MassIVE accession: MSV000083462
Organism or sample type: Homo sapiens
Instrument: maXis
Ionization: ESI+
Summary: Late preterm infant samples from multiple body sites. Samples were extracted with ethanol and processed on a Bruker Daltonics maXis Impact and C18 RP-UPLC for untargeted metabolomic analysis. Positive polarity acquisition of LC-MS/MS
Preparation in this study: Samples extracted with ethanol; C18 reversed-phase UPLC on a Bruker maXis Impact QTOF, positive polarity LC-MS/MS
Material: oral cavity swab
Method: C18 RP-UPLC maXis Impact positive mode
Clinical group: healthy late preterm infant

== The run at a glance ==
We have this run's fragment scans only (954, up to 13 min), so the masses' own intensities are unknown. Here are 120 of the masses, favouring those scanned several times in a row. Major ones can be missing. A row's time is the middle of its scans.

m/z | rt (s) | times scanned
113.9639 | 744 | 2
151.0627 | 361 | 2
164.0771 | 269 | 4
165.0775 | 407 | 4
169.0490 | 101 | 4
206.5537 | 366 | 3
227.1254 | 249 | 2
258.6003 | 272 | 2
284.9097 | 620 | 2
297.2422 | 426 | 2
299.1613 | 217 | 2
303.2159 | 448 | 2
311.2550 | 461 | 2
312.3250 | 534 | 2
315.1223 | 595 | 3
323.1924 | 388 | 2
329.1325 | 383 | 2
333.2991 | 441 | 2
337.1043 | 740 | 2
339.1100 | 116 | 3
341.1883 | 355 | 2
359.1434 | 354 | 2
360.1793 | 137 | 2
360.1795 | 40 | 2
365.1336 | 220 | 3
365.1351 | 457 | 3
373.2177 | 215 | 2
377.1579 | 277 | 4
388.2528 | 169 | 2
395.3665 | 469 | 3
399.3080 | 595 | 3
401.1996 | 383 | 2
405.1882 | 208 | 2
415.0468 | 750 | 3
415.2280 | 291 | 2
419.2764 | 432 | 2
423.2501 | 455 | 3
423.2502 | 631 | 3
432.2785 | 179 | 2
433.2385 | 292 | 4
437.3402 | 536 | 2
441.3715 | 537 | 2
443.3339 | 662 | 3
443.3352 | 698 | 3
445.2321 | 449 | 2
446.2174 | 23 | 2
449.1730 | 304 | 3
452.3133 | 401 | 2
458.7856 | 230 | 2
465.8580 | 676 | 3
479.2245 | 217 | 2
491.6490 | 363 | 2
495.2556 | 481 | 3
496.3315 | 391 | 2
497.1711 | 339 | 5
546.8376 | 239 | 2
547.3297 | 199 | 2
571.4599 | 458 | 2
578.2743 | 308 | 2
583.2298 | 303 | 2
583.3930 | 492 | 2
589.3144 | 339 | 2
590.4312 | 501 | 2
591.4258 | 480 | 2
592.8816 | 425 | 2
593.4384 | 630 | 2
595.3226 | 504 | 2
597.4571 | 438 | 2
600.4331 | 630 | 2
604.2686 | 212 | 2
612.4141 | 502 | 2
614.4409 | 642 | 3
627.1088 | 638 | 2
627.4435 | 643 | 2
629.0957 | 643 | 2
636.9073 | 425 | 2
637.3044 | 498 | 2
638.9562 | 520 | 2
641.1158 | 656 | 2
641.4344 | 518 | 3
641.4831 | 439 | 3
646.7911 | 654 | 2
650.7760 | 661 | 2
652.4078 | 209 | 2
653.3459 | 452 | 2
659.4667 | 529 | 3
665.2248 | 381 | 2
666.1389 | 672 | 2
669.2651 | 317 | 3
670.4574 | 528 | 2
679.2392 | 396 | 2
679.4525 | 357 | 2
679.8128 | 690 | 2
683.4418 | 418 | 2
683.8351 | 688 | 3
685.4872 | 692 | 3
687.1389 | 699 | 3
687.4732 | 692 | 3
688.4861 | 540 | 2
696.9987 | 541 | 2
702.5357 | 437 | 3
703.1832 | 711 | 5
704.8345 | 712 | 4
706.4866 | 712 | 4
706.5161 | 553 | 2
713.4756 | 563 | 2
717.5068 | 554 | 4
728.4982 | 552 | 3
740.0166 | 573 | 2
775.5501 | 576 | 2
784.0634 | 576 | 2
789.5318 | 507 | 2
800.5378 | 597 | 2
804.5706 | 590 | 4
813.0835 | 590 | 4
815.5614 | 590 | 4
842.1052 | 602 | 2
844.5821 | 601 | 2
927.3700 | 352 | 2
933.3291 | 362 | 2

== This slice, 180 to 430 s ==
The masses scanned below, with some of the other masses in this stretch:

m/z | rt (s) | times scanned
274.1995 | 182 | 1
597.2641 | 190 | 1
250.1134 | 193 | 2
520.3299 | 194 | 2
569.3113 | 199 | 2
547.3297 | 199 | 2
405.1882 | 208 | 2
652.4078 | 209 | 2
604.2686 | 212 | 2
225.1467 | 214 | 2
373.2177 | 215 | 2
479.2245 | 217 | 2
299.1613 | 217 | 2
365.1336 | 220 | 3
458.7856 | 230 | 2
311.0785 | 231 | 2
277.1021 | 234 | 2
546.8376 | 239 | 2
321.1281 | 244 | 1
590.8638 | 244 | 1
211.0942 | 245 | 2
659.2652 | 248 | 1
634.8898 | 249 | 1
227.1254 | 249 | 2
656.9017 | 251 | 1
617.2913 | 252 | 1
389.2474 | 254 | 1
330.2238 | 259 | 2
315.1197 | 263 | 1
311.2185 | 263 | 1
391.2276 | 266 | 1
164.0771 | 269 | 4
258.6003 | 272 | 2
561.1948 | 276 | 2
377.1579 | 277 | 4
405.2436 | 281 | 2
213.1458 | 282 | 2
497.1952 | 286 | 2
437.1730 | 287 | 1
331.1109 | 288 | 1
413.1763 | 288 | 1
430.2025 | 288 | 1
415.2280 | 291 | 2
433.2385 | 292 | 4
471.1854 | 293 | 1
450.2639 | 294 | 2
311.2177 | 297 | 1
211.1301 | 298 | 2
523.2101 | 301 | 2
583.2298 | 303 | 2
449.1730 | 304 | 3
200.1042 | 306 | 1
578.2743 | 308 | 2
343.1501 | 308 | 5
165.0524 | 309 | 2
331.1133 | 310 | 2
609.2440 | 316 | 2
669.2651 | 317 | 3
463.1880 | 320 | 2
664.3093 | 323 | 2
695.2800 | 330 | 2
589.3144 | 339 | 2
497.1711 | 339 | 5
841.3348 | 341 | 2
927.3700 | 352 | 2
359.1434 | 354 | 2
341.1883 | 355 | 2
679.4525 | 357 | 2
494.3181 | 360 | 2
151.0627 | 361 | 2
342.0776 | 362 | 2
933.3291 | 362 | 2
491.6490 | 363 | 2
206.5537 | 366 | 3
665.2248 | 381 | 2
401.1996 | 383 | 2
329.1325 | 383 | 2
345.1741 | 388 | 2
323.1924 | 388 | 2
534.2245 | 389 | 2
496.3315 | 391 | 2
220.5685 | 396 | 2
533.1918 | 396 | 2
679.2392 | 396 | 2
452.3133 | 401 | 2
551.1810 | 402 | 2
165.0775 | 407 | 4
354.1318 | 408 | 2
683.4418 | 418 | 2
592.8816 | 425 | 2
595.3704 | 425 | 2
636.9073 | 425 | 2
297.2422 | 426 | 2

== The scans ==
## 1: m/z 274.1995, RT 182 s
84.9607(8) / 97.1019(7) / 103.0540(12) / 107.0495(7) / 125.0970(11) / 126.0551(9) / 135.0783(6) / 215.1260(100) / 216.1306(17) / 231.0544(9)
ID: Fragment formulas: 215.1260 C11H19O4+, 126.0551 C6H8NO2+, 125.0970 C8H13O+, 107.0495 C7H7O+, 103.0540 C8H7+, 97.1019 C7H13+. Likely formula C14H28NO4 ([M]+, ion C14H28NO4+). (p = 0.92).
Chance of each structure for C14H28NO4 [M]+: 2-(8-carboxyoctanoyloxy)ethyl-trimethylazanium, C[N+](C)(C)CCOC(=O)CCCCCCCC(=O)O (in silico): 0.20 | not listed: 0.80

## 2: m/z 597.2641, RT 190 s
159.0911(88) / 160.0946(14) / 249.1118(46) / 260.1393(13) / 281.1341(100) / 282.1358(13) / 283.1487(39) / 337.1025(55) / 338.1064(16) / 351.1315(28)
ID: Assigned ions: 260.1393 C14H18N3O2+, 159.0911 C10H11N2+. Likely formula C29H36N6O8 ([M+H]+, ion C29H37N6O8+). (p = 0.96).
Chance of each structure for C29H36N6O8 [M+H]+: CC(N)C(=O)NCC(=O)NC(C(=O)NC(Cc1c[nH]c2ccccc12)C(=O)NC(Cc1ccc(O)cc1)C(=O)O)C(C)O (in silico): 0.12 | not listed: 0.88

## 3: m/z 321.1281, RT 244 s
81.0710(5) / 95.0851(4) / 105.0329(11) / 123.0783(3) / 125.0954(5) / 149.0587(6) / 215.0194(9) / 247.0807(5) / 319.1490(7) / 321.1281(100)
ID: Likely formula C15H22O6 ([M+Na]+, ion C15H22NaO6+). This scan alone may not settle the call. (p = 0.84).
Chance of each structure for C15H22O6 [M+Na]+: 2-[2-[2-(2-hydroxyethoxy)ethoxy]ethoxy]ethyl benzoate, O=C(OCCOCCOCCOCCO)c1ccccc1: 0.41 | not listed: 0.59

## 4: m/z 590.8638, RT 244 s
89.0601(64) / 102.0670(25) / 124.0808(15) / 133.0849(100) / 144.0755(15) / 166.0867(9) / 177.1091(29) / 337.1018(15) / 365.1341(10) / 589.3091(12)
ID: Small ions: 89.0601 C4H9O2+. Formula: undetermined. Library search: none.

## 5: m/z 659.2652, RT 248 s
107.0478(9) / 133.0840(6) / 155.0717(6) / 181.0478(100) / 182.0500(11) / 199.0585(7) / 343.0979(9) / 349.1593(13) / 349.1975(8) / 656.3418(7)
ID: Assigned product ions: 349.1593 C26H21O+, 199.0585 C9H11O5+, 181.0478 C9H9O4+, 155.0717 C8H11O3+, 133.0840 C6H13O3+, 107.0478 C7H7O+. Likely formula C34H42O13 ([M+H]+, ion C34H43O13+). (p = 0.74).
Chance of each structure for C34H42O13 [M+H]+: COc1cc(C(=O)OCC2OC(OC(CCc3ccc(O)cc3)CC(O)CCc3ccc(O)cc3)C(O)C(O)C2O)cc(OC)c1O (in silico): 0.13 | not listed: 0.87

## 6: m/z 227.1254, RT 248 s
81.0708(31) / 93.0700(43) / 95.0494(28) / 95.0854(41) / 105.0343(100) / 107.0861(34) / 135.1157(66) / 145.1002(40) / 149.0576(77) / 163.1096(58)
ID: Neutral losses: CH2O2 + H2O to 163.1096. Likely formula C12H18O4 ([M+H]+, ion C12H19O4+). This scan alone may not settle the call. (p = 0.88)

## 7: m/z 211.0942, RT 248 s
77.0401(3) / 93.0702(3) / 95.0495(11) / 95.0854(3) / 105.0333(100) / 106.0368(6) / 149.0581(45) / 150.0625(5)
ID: Assigned ions: 149.0581 C9H9O2+, 105.0333 C7H5O+. [M+H]+ of C11H14O4, probably 2-(2-Hydroxyethoxy)ethyl benzoate, O=C(OCCOCCO)c1ccccc1. (p = 0.75).
Chance of each structure for C11H14O4 [M+H]+: 2-(2-Hydroxyethoxy)ethyl benzoate, O=C(OCCOCCO)c1ccccc1: 0.75 | not listed: 0.25

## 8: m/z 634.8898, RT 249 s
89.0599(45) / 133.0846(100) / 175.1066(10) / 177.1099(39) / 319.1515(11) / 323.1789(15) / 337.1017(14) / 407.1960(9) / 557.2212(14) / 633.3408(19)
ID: Small ions: 89.0599 C4H9O2+. Formula: undetermined. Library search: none.

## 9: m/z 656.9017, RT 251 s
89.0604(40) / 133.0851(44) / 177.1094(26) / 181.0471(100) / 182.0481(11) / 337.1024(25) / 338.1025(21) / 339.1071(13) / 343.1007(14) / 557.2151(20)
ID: Small ions: 89.0604 C4H9O2+. Formula: undetermined. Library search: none.

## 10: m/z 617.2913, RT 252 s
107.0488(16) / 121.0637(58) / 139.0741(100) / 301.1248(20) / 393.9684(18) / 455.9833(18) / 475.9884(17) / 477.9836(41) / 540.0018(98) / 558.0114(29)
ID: Best ion formula, uncertain: C33H45O11+. Some main peaks are unassigned, so the spectrum may be mixed.

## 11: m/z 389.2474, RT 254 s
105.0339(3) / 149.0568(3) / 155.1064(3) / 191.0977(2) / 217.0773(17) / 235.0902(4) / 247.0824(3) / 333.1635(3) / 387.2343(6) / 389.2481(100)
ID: Formula: undetermined. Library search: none.

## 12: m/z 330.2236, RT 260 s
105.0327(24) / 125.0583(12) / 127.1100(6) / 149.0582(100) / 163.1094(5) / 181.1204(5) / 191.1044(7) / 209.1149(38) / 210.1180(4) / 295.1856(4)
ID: Likely formula C17H28O5 ([M+NH4]+, ion C17H32NO5+). This scan alone may not settle the call. (p = 0.75)

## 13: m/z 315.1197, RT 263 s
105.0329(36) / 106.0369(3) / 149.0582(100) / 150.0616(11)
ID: Best ion formula, uncertain: C18H19O5+. This scan alone may not settle the call. (p = 0.71).
Chance of each structure for C18H18O5 [M+H]+: Diethylene glycol dibenzoate, O=C(OCCOCCOC(=O)c1ccccc1)c1ccccc1: 0.24 | 4'-Hydroxyenterolactone, O=C1OCC(Cc2ccc(O)c(O)c2)C1Cc1cccc(O)c1: 0.04 | not listed: 0.72

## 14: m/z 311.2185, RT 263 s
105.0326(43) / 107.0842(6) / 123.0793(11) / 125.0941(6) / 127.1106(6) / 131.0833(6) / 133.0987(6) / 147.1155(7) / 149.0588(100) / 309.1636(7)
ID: Assigned ions: 149.0588 C9H9O2+, 123.0793 C8H11O+, 105.0326 C7H5O+. Best ion formula, uncertain: C18H31O4+. (p = 0.52)

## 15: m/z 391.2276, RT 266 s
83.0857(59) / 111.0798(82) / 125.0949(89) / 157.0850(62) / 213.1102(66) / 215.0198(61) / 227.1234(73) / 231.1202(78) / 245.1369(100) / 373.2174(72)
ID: Neutral losses: H2O to 373.2174. Assigned product ions: 245.1369 C12H21O5+, 125.0949 C8H13O+, 111.0798 C7H11O+. Best ion formula, uncertain: C19H35O8+.

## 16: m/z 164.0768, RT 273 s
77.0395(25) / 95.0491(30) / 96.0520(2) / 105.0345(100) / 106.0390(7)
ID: Ion formula C10H11O2+; adduct and structure open. What was isolated is the M+1 isotope of that ion. (p = 0.92)

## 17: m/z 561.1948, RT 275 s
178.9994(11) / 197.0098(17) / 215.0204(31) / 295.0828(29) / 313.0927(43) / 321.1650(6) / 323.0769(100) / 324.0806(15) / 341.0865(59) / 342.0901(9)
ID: Candidate ion formulas, none certain: C23H33N2O14+ 0.33. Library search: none.

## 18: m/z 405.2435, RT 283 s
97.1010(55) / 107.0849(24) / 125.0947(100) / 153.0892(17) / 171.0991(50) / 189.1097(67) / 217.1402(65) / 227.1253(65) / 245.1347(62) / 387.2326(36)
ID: Neutral losses: H2O to 387.2326. Best ion formula, uncertain: C20H37O8+.

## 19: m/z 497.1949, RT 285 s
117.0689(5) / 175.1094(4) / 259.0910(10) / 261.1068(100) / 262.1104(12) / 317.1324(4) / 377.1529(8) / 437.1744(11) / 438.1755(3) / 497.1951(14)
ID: Neutral losses: C2H4O2 to 437.1744. Likely formula C22H34O11 ([M+Na]+, ion C22H34NaO11+). This scan alone may not settle the call. (p = 0.74)

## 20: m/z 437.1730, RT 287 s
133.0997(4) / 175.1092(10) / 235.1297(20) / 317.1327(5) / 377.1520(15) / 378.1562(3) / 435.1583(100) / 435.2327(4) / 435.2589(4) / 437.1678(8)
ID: Neutral losses: C2H4O2 to 377.1520. Assigned product ions: 235.1297 C12H20NaO3+, 175.1092 C10H16NaO+. Likely formula C20H30O9 ([M+Na]+, ion C20H30NaO9+).

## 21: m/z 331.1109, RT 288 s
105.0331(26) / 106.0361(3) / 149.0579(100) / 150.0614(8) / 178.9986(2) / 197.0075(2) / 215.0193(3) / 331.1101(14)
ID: Likely formula C16H20O6 ([M+Na]+, ion C16H20NaO6+). (p = 0.83).
Chance of each structure for C16H20O6 [M+Na]+: 2-[2-(2-prop-2-enoyloxyethoxy)ethoxy]ethyl benzoate, C=CC(=O)OCCOCCOCCOC(=O)c1ccccc1: 0.09 | CCOC(=O)CC1(C2(c3ccccc3)OCCO2)OCCO1: 0.08 | not listed: 0.83

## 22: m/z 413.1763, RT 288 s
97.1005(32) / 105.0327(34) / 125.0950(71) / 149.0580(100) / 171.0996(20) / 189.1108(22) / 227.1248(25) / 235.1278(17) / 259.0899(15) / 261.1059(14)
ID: Best ion formula, uncertain: C20H29O9+. This scan alone may not settle the call. (p = 0.68)

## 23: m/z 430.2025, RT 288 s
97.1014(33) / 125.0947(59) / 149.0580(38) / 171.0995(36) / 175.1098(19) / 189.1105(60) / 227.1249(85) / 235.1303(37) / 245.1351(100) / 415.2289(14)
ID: Neutral losses: C8H13NO5 to 227.1249. Best ion formula, uncertain: C20H32NO9+. This scan alone may not settle the call. (p = 0.74)

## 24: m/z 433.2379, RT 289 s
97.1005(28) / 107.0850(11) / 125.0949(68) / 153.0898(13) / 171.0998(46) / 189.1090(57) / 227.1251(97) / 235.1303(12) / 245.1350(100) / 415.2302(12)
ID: Small ions: 97.1005 C7H13+. Formula: undetermined. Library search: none.

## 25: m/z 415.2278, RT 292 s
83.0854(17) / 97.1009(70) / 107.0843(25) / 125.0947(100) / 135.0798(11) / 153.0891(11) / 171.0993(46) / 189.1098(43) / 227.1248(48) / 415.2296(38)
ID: Best ion formula, uncertain: C21H35O8+. This scan alone may not settle the call. (p = 0.83)

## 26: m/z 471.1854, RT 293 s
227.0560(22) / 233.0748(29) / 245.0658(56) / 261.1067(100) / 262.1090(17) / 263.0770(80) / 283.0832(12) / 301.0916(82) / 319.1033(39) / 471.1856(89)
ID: Candidate ion formulas, none certain: C23H27N4O7+ 0.09. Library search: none.

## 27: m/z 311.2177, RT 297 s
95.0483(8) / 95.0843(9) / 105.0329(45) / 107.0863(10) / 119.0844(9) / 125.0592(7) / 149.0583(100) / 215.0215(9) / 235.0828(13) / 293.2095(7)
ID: Fragments: 149.0583 C9H9O2+, 107.0863 C8H11+, 105.0329 C7H5O+. Likely formula C18H30O4 ([M+H]+, ion C18H31O4+). (p = 0.74)

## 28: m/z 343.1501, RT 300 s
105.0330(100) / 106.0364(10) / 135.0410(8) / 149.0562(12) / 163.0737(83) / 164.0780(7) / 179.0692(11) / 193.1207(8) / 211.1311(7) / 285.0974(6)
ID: Tentatively Di(propylene glycol) dibenzoate, CC(COCC(C)OC(=O)c1ccccc1)OC(=O)c1ccccc1 or a related isomer (C20H22O5, [M+H]+). This scan alone may not settle the call. (p = 0.67).
Chance of each structure for C20H22O5 [M+H]+: Di(propylene glycol) dibenzoate, CC(COCC(C)OC(=O)c1ccccc1)OC(=O)c1ccccc1: 0.40 | 3-(2-benzoyloxypropoxy)propyl benzoate, CC(COCCCOC(=O)c1ccccc1)OC(=O)c1ccccc1: 0.03 | 2-(2-benzoyloxypropoxy)propyl benzoate, CC(COC(=O)c1ccccc1)OCC(C)OC(=O)c1ccccc1: 0.03 | not listed: 0.54

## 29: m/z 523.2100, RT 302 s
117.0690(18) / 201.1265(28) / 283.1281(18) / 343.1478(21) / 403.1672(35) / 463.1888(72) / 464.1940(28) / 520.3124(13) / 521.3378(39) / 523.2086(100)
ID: Neutral losses: C2H4O2 to 463.1888, C6H12O6 to 343.1478. Likely formula C24H36O11 ([M+Na]+, ion C24H36NaO11+). (p = 0.89)

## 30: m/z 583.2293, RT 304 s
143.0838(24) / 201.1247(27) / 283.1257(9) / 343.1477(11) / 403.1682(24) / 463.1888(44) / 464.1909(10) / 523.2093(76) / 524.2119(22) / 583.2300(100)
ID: Neutral losses: C2H4O2 to 523.2093, C6H12O6 to 403.1682. Assigned ions: 523.2093 C24H36NaO11+, 463.1888 C22H32NaO9+, 403.1682 C20H28NaO7+, 343.1477 C18H24NaO5+, 201.1247 C12H18NaO+. Likely formula C26H40O13 ([M+Na]+, ion C26H40NaO13+). (p = 0.72)

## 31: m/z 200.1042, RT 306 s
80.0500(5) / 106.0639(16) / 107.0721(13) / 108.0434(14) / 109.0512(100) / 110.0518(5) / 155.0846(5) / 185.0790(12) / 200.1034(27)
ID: Small ions: 80.0500 C5H6N+. Candidate ion formulas, none certain: C8H14N3O3+ 0.27. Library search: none.

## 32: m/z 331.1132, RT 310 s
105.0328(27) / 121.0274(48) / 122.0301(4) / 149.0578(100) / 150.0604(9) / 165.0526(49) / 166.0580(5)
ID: Peaks explained: 165.0526 C9H9O3+, 149.0578 C9H9O2+. Likely formula C18H18O6 ([M+H]+, ion C18H19O6+). (p = 0.77). Class: Benzene and substituted derivatives.
Chance of each structure for C18H18O6 [M+H]+: O=C(OCCOCCOC(=O)c1ccc(O)cc1)c1ccccc1 (in silico): 0.16 | O=C(OCCOCCOC(=O)c1ccccc1O)c1ccccc1 (in silico): 0.03 | not listed: 0.81

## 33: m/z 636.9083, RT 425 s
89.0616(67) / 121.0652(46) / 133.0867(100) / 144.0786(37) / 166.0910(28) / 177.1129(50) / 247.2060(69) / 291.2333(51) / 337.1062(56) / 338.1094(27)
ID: Formula: undetermined. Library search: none.

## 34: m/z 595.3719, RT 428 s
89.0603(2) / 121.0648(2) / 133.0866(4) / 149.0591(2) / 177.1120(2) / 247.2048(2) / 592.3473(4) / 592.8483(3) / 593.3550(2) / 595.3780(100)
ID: Small ions: 89.0603 C4H9O2+. Formula: undetermined. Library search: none.

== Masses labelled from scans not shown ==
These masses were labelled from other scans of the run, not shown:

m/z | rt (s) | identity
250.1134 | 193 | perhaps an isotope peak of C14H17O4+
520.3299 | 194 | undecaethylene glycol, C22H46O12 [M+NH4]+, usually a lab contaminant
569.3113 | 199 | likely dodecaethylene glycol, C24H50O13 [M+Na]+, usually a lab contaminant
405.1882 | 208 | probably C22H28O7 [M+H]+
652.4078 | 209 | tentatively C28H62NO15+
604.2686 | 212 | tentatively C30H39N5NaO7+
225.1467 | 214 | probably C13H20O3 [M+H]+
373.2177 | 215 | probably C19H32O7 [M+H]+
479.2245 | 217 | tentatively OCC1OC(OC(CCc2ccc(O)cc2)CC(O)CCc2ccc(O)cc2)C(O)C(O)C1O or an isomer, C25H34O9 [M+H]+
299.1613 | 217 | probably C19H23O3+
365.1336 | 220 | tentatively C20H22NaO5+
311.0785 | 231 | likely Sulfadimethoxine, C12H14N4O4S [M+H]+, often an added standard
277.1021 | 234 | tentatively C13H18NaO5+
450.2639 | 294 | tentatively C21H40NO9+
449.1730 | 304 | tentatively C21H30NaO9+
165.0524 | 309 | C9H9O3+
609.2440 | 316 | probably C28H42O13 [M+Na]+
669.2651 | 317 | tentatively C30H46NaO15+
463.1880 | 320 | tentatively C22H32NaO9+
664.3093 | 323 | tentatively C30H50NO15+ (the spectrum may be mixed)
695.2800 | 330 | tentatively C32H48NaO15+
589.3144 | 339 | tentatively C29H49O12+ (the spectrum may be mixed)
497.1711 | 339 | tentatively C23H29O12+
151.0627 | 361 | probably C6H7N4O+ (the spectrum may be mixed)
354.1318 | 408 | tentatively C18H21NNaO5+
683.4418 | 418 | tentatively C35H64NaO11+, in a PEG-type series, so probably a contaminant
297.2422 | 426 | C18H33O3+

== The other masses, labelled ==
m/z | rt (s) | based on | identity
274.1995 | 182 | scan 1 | probably C14H28NO4 [M]+
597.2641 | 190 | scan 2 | probably C29H36N6O8 [M+H]+
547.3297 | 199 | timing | probably [M+H]+ of the molecule that gives 569.3113 (likely dodecaethylene glycol), usually a lab contaminant
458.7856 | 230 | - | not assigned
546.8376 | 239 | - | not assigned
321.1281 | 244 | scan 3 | probably C15H22O6 [M+Na]+
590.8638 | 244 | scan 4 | not assigned
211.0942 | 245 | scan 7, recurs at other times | likely 2-(2-Hydroxyethoxy)ethyl benzoate, C11H14O4 [M+H]+, usually a lab contaminant (perhaps background, or a peak's tail)
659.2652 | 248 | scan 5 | probably C34H42O13 [M+H]+
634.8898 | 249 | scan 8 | not assigned
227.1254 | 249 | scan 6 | probably C12H18O4 [M+H]+
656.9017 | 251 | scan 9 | not assigned
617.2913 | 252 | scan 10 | tentatively C33H45O11+ (the spectrum may be mixed)
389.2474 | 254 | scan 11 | not assigned
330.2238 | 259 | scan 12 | probably C17H28O5 [M+NH4]+
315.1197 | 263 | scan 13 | tentatively C18H19O5+
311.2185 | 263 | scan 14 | tentatively C18H31O4+
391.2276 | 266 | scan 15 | tentatively C19H35O8+
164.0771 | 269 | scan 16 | perhaps an isotope peak of C10H11O2+
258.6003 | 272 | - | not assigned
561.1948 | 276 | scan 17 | not assigned
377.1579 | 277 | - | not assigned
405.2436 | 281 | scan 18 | tentatively C20H37O8+
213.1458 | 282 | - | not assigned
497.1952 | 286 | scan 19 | probably C22H34O11 [M+Na]+
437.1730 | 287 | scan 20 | probably C20H30O9 [M+Na]+
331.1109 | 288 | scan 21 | probably C16H20O6 [M+Na]+
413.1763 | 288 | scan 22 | tentatively C20H29O9+
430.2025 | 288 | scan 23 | tentatively C20H32NO9+
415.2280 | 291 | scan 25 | tentatively C21H35O8+
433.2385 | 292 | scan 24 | not assigned
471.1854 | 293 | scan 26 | not assigned
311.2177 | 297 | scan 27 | probably C18H30O4 [M+H]+
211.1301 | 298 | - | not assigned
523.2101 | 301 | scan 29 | probably C24H36O11 [M+Na]+
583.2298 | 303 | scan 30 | probably C26H40O13 [M+Na]+
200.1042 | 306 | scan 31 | not assigned
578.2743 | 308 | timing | probably [M+NH4]+ of the molecule that gives 583.2298 (C26H40O13)
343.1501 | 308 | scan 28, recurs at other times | tentatively Di(propylene glycol) dibenzoate or an isomer, C20H22O5 [M+H]+, usually a lab contaminant (perhaps background, or a peak's tail)
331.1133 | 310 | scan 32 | probably C18H18O6 [M+H]+
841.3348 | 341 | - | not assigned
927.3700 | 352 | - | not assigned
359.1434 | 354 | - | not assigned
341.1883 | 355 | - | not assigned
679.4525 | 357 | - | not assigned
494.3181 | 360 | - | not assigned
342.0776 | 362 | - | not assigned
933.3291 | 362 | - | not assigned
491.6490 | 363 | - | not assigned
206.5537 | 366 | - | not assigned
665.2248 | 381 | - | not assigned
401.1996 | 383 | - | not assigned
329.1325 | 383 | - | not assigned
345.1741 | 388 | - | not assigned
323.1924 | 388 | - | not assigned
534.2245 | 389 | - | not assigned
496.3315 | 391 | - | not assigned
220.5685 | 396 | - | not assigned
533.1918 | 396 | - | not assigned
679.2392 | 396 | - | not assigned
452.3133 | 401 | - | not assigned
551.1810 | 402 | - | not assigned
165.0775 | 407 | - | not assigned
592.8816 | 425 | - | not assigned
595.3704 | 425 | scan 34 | not assigned
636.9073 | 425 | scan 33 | not assigned

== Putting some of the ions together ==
- At 199 s, 2 masses probably come from one molecule, likely dodecaethylene glycol (C24H50O13), usually a lab contaminant: 569.3113 [M+Na]+ and 547.3297 [M+H]+.
- At 303 s, 2 masses probably come from one molecule, C26H40O13: 583.2298 [M+Na]+ and 578.2743 [M+NH4]+.